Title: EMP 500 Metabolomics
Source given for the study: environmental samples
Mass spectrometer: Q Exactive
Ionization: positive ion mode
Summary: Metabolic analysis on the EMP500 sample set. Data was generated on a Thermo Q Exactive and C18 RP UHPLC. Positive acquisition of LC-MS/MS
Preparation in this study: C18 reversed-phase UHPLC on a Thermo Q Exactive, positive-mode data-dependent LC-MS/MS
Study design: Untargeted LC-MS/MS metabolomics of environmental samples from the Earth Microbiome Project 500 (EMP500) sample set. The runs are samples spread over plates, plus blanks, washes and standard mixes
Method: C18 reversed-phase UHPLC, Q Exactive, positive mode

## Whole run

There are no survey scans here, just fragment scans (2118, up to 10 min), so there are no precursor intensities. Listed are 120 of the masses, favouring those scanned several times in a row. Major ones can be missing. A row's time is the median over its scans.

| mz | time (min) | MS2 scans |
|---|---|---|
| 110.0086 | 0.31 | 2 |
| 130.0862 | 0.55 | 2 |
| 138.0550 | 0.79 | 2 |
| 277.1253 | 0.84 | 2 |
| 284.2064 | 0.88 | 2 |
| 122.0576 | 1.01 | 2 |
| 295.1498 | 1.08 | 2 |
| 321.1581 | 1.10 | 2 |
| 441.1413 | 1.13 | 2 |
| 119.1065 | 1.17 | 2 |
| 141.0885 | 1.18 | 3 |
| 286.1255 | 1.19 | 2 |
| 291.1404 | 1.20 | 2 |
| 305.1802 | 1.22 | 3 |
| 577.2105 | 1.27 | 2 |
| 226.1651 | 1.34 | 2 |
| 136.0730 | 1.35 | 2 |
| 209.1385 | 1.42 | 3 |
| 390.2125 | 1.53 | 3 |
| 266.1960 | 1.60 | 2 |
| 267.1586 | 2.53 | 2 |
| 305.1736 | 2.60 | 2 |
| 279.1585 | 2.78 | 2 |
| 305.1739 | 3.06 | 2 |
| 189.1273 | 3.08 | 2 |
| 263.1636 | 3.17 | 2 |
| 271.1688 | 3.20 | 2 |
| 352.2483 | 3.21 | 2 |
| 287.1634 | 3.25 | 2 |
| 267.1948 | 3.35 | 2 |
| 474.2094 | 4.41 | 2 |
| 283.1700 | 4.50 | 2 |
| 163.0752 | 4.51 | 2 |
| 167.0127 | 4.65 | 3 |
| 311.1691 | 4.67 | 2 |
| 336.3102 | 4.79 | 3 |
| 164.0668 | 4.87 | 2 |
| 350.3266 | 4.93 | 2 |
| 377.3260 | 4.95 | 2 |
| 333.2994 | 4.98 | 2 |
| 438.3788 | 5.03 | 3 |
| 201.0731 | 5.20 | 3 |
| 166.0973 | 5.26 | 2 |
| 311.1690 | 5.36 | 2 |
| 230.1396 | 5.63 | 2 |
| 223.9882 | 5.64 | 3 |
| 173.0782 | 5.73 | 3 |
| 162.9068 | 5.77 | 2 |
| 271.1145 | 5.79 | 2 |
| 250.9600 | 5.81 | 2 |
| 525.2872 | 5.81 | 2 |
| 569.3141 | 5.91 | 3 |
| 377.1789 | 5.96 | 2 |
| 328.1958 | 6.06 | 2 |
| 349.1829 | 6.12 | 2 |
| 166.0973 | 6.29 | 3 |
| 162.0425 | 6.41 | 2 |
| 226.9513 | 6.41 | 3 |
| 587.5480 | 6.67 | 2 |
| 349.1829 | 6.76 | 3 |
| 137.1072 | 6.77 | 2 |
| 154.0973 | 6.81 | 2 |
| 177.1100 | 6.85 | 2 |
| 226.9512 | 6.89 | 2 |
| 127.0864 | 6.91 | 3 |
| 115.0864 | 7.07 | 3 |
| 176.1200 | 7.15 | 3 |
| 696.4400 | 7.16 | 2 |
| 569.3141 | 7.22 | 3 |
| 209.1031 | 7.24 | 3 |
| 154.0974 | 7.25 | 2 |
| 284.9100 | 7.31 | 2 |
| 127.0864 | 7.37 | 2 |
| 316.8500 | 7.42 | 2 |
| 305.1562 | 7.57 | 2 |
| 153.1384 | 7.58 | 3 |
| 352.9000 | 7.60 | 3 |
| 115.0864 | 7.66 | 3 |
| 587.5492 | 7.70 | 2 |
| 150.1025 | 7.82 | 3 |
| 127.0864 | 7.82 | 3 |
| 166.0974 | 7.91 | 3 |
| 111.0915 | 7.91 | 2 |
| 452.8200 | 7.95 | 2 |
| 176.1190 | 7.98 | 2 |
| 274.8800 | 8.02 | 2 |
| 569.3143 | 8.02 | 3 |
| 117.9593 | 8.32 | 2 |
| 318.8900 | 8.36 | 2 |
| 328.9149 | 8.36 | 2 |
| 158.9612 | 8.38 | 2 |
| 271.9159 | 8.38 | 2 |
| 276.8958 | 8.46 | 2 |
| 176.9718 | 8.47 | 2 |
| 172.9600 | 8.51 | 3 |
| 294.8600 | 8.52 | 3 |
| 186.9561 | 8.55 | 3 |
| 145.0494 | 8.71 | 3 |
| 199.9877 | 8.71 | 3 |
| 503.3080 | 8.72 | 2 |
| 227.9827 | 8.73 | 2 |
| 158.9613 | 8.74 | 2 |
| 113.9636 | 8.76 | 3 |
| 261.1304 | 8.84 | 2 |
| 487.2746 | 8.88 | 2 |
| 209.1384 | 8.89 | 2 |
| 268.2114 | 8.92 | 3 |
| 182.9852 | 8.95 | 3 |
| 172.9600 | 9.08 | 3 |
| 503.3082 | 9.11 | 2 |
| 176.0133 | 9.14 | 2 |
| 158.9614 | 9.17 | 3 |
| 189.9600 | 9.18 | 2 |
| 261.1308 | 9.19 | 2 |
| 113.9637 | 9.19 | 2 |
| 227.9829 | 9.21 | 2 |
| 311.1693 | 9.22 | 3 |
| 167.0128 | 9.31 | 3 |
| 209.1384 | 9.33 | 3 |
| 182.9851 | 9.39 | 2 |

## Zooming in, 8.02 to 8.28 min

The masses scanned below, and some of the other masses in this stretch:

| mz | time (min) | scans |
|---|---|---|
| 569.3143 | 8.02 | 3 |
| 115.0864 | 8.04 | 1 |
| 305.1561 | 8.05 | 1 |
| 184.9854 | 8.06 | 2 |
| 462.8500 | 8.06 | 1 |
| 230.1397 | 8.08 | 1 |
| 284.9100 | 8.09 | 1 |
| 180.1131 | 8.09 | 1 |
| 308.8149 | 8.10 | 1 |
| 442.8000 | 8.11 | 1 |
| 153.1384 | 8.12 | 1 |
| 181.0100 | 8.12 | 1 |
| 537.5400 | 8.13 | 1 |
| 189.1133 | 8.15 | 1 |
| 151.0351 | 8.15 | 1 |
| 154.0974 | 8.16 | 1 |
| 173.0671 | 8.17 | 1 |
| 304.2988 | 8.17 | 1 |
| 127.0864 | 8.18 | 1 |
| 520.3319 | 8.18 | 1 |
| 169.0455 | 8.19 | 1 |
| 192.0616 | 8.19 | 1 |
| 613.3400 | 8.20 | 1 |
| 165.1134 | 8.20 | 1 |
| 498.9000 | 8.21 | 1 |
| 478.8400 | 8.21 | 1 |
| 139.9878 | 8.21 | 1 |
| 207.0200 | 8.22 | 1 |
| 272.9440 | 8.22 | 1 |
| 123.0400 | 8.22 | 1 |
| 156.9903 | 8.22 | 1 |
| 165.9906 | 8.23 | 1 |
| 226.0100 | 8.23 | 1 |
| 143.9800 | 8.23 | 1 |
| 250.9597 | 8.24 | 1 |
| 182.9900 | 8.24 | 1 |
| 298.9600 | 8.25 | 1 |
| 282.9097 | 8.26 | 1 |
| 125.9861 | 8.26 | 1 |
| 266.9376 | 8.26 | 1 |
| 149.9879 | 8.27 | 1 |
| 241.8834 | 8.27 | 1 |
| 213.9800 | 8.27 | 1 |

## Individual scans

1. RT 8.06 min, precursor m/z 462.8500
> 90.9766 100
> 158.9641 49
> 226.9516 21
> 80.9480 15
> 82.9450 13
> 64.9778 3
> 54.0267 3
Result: Probably not a sample metabolite as such: salt cluster ion, C4H8O10Cl2Na6K+. Estimated probability 0.87.

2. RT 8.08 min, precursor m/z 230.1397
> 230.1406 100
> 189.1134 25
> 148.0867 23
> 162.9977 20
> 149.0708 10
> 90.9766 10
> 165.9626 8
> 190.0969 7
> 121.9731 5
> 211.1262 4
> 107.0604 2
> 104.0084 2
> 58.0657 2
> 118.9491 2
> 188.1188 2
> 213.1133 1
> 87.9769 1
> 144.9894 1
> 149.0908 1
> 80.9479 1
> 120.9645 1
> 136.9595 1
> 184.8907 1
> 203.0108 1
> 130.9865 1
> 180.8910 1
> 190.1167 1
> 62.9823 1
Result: Best ion formula, uncertain: C12H16N5+.

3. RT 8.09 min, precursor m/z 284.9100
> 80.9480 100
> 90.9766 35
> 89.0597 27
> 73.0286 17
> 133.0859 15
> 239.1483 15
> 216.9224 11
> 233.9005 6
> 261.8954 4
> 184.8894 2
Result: Reads as inorganic or metal-containing ion. Estimated probability 0.80.

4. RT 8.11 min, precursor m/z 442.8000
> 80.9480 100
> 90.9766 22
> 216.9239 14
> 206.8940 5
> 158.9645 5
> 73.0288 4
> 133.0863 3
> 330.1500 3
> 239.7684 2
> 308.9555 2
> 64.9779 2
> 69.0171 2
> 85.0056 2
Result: Reads as inorganic or metal-containing ion. Estimated probability 0.80.

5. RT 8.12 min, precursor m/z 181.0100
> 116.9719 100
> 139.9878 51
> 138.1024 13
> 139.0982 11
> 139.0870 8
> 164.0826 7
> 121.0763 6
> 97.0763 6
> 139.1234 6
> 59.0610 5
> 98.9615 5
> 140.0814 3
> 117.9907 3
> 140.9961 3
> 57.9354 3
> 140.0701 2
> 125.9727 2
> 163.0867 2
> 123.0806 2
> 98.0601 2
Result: Reads as inorganic or metal-containing ion. This scan alone may not settle the call. Estimated probability 0.78.

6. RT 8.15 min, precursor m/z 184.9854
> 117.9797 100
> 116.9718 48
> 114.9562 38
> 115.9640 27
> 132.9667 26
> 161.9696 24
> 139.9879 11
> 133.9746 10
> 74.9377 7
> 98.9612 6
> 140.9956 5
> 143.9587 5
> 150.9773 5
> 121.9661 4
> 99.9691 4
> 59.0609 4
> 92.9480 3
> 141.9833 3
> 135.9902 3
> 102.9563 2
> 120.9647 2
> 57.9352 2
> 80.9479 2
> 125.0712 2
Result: Reads as inorganic or metal-containing ion. Estimated probability 0.80.

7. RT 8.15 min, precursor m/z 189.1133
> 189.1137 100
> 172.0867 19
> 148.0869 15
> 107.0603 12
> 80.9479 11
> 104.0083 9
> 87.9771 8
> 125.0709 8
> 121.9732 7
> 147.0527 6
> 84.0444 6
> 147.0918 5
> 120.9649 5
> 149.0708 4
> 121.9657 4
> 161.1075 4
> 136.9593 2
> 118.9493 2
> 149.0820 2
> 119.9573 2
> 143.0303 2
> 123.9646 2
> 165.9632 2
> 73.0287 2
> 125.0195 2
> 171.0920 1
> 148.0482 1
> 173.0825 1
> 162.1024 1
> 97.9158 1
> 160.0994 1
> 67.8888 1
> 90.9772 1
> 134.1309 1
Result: Best ion formula, uncertain: C10H13N4+.

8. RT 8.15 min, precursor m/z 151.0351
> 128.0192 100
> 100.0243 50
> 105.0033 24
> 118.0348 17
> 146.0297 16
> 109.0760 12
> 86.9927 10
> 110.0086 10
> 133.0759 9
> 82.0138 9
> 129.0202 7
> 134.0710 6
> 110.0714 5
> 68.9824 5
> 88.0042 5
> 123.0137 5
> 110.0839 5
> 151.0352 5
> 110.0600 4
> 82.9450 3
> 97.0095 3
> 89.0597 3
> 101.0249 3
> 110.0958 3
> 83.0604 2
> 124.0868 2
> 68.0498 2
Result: Probably not a sample metabolite as such: magnesium adduct ion, MgC5H7N2O2+. Estimated probability 0.81.

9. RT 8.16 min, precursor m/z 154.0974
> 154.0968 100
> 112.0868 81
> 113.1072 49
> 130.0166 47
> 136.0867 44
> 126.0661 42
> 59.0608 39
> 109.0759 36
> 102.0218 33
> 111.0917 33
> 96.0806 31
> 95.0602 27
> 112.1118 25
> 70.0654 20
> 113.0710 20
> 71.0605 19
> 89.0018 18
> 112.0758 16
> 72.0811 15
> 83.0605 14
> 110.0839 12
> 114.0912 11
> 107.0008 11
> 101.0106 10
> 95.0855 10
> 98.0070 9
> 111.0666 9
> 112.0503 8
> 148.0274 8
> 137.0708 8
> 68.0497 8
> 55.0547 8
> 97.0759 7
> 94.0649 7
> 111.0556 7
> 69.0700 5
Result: C7H12N3O+; most likely C7H11N3O as [M+H]+. No structure assigned. Estimated probability 0.82.
Assigned peaks:
m/z 55.0547 C4H7+ (C3H5N3O lost)
m/z 59.0608 C2H7N2+ (C5H5NO lost)
m/z 68.0497 C4H6N+ (C3H6N2O lost)
m/z 69.0700 C5H9+ (C2H3N3O lost)
m/z 70.0654 C4H8N+ (C3H4N2O lost)
m/z 71.0605 C3H7N2+ (C4H5NO lost)
m/z 72.0811 C4H10N+ (C3H2N2O lost)
m/z 83.0605 C4H7N2+ (C3H5NO lost)
m/z 94.0649 C6H8N+ (CH4N2O lost)
m/z 95.0602 C5H7N2+ (C2H5NO lost)
m/z 96.0806 C6H10N+ (CH2N2O lost)
m/z 97.0759 C5H9N2+ (C2H3NO lost)
m/z 109.0759 C6H9N2+ (CH3NO lost)
m/z 111.0556 C5H7N2O+ (C2H5N lost)
m/z 111.0917 C6H11N2+ (HNCO lost)
m/z 112.0503 C4H6N3O+ (C3H6 lost)
m/z 112.0758 C6H10NO+ (CH2N2 lost)
m/z 112.0868 C5H10N3+ (C2H2O lost)
m/z 113.0710 C5H9N2O+ (C2H3N lost)
m/z 114.0912 C6H12NO+ (CN2 lost)
m/z 126.0661 C5H8N3O+ (C2H4 lost)
m/z 136.0867 C7H10N3+ (H2O lost)
m/z 137.0708 C7H9N2O+ (NH3 lost)
m/z 154.0968 precursor
Possible structures for C7H11N3O [M+H]+ (probability):
N-Acetylhistamine, CC(=O)NCCc1c[nH]cn1, p=17%
not listed, p=83%

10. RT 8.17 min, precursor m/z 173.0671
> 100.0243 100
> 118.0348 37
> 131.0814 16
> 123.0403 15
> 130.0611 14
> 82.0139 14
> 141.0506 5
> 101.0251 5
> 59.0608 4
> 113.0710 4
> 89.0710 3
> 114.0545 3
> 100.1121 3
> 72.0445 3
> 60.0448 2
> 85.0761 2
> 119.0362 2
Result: Precursor loses HNCO to 130.0611.

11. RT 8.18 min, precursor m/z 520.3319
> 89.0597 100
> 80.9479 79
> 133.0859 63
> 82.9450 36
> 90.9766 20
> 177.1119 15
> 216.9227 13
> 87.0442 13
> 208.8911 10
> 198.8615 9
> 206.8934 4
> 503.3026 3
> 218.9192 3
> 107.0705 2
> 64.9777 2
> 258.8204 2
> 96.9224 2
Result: [M+NH4]+ of C22H46O12; probably undecaethylene glycol, OCCOCCOCCOCCOCCOCCOCCOCCOCCOCCOCCO or a near isomer. Estimated probability 0.86. Likely class: Organooxygen compounds.
Assigned peaks:
m/z 87.0442 C4H7O2+
m/z 89.0597 C4H9O2+
m/z 133.0859 C6H13O3+
m/z 177.1119 C8H17O4+
Possible structures for C22H46O12 [M+NH4]+ (probability):
undecaethylene glycol, OCCOCCOCCOCCOCCOCCOCCOCCOCCOCCOCCO, p=39%
not listed, p=61%

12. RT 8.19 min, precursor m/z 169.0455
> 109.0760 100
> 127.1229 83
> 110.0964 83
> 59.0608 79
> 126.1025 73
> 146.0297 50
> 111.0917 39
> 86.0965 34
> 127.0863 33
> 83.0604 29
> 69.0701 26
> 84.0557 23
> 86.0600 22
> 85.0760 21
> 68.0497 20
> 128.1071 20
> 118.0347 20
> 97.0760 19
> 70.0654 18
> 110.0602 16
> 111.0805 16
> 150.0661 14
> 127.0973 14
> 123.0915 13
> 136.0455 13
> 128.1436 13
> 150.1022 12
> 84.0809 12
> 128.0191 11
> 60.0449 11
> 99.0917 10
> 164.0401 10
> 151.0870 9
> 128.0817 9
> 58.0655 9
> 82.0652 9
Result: Small ions: 69.0701 C5H9+.

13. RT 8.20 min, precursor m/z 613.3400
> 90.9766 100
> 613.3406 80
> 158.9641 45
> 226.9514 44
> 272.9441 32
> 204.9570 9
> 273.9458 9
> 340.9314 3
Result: Best ion formula, uncertain: C26H54NaO14+. This ion alone may not settle the call. Some main peaks are unassigned, so the spectrum may be mixed.

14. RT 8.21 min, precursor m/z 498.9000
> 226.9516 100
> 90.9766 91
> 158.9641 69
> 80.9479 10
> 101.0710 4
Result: Reads as salt cluster ion. Estimated probability 0.96.

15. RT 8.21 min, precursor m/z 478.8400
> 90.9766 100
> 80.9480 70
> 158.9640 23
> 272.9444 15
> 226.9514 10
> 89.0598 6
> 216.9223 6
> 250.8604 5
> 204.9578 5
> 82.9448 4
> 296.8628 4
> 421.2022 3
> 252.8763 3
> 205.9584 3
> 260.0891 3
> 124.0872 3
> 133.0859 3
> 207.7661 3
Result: Reads as inorganic or metal-containing ion. Estimated probability 0.80.

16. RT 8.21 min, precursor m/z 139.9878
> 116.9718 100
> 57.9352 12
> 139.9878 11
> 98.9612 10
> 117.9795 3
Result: Probably not a sample metabolite as such: nickel adduct ion, NiC4H6N2+. Estimated probability 0.60.

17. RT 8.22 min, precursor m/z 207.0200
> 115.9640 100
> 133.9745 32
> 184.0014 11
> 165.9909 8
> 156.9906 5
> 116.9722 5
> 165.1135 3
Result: Reads as inorganic or metal-containing ion. This scan alone may not settle the call. Estimated probability 0.78.

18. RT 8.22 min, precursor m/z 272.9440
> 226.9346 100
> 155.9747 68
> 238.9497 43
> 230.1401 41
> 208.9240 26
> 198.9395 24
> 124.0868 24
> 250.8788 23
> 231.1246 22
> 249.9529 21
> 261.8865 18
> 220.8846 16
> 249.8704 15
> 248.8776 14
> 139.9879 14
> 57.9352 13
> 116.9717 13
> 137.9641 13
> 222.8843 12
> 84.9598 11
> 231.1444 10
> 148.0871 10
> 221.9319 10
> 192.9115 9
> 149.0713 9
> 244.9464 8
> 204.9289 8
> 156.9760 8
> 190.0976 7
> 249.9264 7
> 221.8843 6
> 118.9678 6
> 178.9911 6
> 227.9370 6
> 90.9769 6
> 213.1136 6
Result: Reads as inorganic or metal-containing ion. Estimated probability 0.80.

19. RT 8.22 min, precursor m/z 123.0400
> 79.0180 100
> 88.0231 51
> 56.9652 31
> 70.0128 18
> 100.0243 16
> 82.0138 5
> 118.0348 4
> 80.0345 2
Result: Probably not a sample metabolite as such: magnesium adduct ion, MgC4H7N2O+. This scan alone may not settle the call. Estimated probability 0.70.

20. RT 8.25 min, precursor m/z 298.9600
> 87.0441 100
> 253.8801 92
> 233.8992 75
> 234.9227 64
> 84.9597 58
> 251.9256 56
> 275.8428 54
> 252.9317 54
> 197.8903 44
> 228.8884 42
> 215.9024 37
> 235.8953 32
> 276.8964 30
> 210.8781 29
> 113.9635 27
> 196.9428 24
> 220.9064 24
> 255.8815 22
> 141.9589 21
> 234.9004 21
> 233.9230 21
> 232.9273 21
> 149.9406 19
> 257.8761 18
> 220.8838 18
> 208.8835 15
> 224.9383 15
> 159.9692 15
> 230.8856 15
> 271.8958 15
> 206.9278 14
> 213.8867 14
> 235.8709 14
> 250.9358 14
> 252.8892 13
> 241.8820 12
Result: Reads as inorganic or metal-containing ion. Estimated probability 0.65.

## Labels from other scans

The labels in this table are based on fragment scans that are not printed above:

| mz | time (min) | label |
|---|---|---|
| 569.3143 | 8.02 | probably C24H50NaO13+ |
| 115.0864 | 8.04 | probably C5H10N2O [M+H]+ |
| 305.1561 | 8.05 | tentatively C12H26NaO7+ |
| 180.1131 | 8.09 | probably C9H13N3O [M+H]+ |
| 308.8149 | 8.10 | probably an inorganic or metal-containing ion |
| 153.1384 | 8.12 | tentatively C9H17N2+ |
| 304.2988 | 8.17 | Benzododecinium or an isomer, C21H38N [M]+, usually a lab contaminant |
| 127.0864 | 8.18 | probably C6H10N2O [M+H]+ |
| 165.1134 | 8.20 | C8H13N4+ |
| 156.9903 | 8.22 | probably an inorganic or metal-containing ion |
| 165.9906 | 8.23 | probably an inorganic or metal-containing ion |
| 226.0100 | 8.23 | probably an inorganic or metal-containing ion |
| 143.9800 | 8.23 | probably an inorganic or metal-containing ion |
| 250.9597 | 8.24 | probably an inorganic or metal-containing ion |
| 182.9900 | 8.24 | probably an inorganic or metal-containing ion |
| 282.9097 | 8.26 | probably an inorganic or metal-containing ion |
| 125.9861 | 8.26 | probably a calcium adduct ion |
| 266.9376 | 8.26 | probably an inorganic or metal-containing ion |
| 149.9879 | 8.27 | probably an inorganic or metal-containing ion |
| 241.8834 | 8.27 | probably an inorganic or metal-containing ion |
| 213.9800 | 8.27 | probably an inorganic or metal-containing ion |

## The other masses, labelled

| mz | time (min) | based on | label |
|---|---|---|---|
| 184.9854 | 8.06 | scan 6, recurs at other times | probably an inorganic or metal-containing ion (perhaps background, or a peak's tail) |
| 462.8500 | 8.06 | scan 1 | probably a salt cluster ion |
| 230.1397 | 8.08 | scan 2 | tentatively C12H16N5+ |
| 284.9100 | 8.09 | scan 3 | probably an inorganic or metal-containing ion |
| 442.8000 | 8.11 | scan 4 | probably an inorganic or metal-containing ion |
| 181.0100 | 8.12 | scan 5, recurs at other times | probably an inorganic or metal-containing ion (perhaps background, or a peak's tail) |
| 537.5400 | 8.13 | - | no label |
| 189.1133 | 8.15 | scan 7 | tentatively C10H13N4+ |
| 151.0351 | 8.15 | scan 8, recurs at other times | probably a magnesium adduct ion (perhaps background, or a peak's tail) |
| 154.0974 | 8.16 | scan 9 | probably C7H11N3O [M+H]+ |
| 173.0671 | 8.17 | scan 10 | no label |
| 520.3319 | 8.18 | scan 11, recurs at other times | likely undecaethylene glycol or an isomer, C22H46O12 [M+NH4]+, usually a lab contaminant (perhaps background, or a peak's tail) |
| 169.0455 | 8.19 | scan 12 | no label |
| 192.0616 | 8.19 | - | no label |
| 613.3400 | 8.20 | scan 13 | tentatively C26H54NaO14+ (the spectrum may be mixed) |
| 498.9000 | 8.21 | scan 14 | probably a salt cluster ion |
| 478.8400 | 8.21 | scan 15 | probably an inorganic or metal-containing ion |
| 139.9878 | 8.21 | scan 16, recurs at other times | probably a nickel adduct ion (perhaps background, or a peak's tail) |
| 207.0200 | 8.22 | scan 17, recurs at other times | probably an inorganic or metal-containing ion (perhaps background, or a peak's tail) |
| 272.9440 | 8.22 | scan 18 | probably an inorganic or metal-containing ion |
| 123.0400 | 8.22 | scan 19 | probably a magnesium adduct ion |
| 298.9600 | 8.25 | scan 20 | probably an inorganic or metal-containing ion |